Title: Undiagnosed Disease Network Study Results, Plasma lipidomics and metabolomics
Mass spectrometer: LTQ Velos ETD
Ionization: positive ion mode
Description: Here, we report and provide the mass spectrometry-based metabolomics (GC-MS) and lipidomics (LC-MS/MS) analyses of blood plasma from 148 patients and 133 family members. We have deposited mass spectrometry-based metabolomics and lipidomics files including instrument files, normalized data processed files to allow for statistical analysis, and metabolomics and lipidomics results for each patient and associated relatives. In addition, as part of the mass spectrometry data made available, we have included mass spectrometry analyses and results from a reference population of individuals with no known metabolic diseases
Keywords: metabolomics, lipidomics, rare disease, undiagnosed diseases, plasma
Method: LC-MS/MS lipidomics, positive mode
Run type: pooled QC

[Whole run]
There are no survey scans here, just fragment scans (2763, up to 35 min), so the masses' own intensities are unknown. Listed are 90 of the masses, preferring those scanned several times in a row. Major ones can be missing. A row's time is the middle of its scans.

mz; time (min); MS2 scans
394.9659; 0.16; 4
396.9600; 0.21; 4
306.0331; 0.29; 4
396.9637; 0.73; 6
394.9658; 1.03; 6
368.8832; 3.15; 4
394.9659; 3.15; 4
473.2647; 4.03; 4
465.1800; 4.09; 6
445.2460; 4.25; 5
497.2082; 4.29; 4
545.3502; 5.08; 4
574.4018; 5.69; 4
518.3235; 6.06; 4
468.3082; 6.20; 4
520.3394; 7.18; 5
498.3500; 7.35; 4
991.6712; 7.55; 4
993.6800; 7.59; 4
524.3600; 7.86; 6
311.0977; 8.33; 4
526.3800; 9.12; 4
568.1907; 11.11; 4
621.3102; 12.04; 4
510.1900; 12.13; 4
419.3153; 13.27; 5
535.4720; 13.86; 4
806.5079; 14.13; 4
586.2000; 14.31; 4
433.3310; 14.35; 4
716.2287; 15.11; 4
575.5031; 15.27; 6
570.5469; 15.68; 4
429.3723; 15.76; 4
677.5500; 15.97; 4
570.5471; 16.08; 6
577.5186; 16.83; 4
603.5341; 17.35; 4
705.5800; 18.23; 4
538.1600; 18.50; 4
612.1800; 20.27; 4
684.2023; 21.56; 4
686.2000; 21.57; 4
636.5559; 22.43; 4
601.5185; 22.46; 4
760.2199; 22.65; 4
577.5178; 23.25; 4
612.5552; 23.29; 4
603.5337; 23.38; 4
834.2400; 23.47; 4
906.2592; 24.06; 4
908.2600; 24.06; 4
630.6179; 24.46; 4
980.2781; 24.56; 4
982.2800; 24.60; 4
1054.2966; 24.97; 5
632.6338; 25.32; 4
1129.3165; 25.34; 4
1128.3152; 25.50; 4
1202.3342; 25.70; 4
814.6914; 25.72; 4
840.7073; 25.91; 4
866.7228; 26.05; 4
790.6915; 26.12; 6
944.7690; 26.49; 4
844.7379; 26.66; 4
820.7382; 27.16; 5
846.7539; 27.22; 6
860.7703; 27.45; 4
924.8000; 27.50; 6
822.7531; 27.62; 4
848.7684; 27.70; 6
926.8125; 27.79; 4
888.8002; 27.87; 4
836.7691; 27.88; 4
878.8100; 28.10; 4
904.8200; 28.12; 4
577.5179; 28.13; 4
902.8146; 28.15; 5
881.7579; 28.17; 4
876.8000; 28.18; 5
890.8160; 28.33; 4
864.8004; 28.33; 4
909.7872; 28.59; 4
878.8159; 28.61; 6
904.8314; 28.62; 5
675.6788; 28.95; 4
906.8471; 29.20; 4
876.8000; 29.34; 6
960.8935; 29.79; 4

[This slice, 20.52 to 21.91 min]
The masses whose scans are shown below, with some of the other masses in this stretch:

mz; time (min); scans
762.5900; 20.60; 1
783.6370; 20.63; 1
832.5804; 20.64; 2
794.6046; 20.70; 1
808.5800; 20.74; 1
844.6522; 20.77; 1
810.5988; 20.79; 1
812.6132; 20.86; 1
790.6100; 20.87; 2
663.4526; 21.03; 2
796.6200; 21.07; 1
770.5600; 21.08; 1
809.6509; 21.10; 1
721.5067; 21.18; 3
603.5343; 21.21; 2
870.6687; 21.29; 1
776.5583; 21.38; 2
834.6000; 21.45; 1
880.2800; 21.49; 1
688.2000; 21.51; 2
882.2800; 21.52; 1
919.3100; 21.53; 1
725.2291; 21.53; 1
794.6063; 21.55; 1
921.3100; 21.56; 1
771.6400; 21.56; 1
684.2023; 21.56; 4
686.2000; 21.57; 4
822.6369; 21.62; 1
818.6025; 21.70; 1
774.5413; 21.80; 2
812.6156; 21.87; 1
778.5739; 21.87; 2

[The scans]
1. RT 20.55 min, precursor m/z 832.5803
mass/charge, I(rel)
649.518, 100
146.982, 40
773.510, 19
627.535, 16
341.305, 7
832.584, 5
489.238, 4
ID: Tentatively the lipid PC 38:4 (C46H84NO8P, [M+Na]+). (p = 0.50).
Peak formulas, by exact mass: 146.982 = C2H5NaO4P+ | 341.305 = C21H41O3+ | 489.238 = C25H39NaO6P+ | 773.510 = C43H75NaO8P+ (C3H9N lost) | 832.584 = C46H84NNaO8P+ (precursor)

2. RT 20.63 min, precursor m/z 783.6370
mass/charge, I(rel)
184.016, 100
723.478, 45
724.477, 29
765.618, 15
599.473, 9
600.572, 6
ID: Likely the lipid SM 40:3;O2 (C45H87N2O6P, [M+H]+). This scan alone may not settle the call. (p = 0.71).
Peak formulas, by exact mass: 184.016 = C7H7NO3P+ | 600.572 = C40H74NO2+ (C5H14NO4P lost)

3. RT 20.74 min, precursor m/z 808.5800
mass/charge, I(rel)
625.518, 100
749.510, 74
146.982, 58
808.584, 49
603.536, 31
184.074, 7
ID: Tentative composition C44H84NNaO8P+. (p = 0.64). Class: Glycerophospholipids.
Peak formulas, by exact mass: 146.982 = C2H5NaO4P+ | 603.536 = C39H71O4+ | 749.510 = C41H75NaO8P+ (C3H9N lost) | 808.584 = C44H84NNaO8P+ (precursor)

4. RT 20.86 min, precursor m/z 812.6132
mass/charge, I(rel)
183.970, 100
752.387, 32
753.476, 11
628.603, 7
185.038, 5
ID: Tentative composition C46H87NO8P+. This scan alone may not settle the call. Much of the strong signal is not assigned to this ion.

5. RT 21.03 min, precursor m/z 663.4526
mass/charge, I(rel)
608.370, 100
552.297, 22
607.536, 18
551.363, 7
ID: Composition C42H64O4P+; not identified further. This scan alone may not settle the call. Much of the strong signal is not assigned to this ion.

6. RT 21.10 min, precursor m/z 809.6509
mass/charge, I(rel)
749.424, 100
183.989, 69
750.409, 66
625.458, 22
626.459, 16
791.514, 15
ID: Tentative composition C47H90N2O6P+. This scan alone may not settle the call. Much of the strong signal is not assigned to this ion.

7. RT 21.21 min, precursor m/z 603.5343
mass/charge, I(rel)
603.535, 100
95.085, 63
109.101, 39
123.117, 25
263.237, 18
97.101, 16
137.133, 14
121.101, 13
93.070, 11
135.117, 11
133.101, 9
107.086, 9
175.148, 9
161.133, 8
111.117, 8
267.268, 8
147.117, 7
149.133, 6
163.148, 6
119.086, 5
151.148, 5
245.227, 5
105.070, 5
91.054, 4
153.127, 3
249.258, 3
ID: C39H71O4+; most likely C39H72O5 as [M+H-H2O]+. No structure assigned. (p = 0.92). Class: Glycerolipids.
Peak formulas, by exact mass: 91.054 = C7H7+ | 93.070 = C7H9+ | 95.085 = C7H11+ | 97.101 = C7H13+ | 105.070 = C8H9+ | 107.086 = C8H11+ | 109.101 = C8H13+ | 111.117 = C8H15+ | 119.086 = C9H11+ | 121.101 = C9H13+ | 123.117 = C9H15+ | 133.101 = C10H13+ | 135.117 = C10H15+ | 137.133 = C10H17+ | 147.117 = C11H15+ | 149.133 = C11H17+ | 151.148 = C11H19+ | 153.127 = C10H17O+ | 161.133 = C12H17+ | 163.148 = C12H19+ | 175.148 = C13H19+ | 245.227 = C18H29+ | 249.258 = C18H33+ | 263.237 = C18H31O+ | 267.268 = C18H35O+ | 603.535 = C39H71O4+ (precursor)

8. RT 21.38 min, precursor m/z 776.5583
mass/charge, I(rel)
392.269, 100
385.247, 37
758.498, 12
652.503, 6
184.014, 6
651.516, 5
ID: Tentative composition C45H79NO7P+. (p = 0.82) Class: Glycerophospholipids. This scan alone may not settle the call.

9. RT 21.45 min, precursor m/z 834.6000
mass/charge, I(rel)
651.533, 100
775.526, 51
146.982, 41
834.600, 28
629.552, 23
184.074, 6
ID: Tentative composition C46H86NNaO8P+. (p = 0.59). Class: Glycerophospholipids.
Peak formulas, by exact mass: 146.982 = C2H5NaO4P+ | 629.552 = C41H73O4+ | 775.526 = C43H77NaO8P+ (C3H9N lost) | 834.600 = C46H86NNaO8P+ (precursor)

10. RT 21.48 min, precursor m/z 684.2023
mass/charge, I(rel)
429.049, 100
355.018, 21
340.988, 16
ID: Likely siloxane background ion. This scan alone may not settle the call. (p = 0.93)

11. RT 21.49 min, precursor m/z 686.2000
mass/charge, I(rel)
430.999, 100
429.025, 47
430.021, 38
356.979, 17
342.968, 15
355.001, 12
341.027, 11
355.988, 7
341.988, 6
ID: Likely siloxane background ion. This scan alone may not settle the call. (p = 0.93)

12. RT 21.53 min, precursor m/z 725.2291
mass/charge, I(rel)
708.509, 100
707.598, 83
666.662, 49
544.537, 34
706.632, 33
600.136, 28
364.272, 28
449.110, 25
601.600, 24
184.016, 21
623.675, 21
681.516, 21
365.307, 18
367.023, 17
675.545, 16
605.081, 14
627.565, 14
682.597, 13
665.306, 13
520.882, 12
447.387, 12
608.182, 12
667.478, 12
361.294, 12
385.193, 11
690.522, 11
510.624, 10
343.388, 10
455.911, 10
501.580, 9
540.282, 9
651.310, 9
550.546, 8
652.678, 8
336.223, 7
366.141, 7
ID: Tentative composition C33H41O18+. Much of the strong signal is not assigned to this ion.

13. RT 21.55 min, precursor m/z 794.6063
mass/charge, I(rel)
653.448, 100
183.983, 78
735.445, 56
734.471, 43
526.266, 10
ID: Composition C46H85NO7P+; not identified further. This scan alone may not settle the call. Much of the strong signal is not assigned to this ion.

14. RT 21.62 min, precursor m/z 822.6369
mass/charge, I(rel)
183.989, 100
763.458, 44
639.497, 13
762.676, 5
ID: Tentative composition C48H89NO7P+. This scan alone may not settle the call.

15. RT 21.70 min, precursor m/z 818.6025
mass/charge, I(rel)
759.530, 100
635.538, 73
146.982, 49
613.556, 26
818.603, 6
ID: C46H86NNaO7P+; most likely C46H86NO7P as [M+Na]+. No structure assigned. (p = 0.99). Class: Glycerophospholipids.
Peak formulas, by exact mass: 146.982 = C2H5NaO4P+ | 613.556 = C41H73O3+ | 759.530 = C43H77NaO7P+ (C3H9N lost) | 818.603 = C46H86NNaO7P+ (precursor)

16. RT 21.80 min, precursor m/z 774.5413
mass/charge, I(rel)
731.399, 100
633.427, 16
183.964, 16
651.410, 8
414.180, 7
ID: Tentative composition C43H78NNaO7P+. This scan alone may not settle the call. Much of the strong signal is not assigned to this ion.

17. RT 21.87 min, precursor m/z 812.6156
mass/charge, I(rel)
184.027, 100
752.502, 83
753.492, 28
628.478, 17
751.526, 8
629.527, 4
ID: Composition C46H87NO8P+; not identified further. This scan alone may not settle the call.

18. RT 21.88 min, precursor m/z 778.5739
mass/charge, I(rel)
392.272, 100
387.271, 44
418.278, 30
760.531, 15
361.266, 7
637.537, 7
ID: Tentative composition C45H81NO7P+. This scan alone may not settle the call. (p = 0.67)

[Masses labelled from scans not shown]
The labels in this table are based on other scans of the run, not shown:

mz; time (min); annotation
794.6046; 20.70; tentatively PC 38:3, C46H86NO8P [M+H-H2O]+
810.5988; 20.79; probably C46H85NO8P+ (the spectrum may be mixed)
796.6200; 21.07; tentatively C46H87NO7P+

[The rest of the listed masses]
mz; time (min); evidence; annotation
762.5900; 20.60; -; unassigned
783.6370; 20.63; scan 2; likely SM 40:3;O2, C45H87N2O6P [M+H]+
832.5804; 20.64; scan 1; tentatively PC 38:4, C46H84NO8P [M+Na]+
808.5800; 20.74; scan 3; tentatively C44H84NNaO8P+
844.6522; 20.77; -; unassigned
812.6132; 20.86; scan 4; tentatively C46H87NO8P+ (the spectrum may be mixed)
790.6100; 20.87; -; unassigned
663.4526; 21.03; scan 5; probably C42H64O4P+ (the spectrum may be mixed)
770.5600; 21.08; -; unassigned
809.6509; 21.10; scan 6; tentatively C47H90N2O6P+ (the spectrum may be mixed)
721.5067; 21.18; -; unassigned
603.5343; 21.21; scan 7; probably C39H72O5 [M+H-H2O]+
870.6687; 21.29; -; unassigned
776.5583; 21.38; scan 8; tentatively C45H79NO7P+
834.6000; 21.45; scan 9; tentatively C46H86NNaO8P+
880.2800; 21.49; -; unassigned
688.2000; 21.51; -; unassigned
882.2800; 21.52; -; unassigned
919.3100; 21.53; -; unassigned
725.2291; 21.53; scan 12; tentatively C33H41O18+ (the spectrum may be mixed)
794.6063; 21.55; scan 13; probably C46H85NO7P+ (the spectrum may be mixed)
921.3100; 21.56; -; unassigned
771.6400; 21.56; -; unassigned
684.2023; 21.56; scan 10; probably a siloxane background ion
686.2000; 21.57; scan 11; probably a siloxane background ion
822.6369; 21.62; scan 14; tentatively C48H89NO7P+
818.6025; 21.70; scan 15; probably C46H86NO7P [M+Na]+
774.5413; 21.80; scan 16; tentatively C43H78NNaO7P+ (the spectrum may be mixed)
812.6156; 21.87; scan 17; probably C46H87NO8P+
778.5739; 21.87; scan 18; tentatively C45H81NO7P+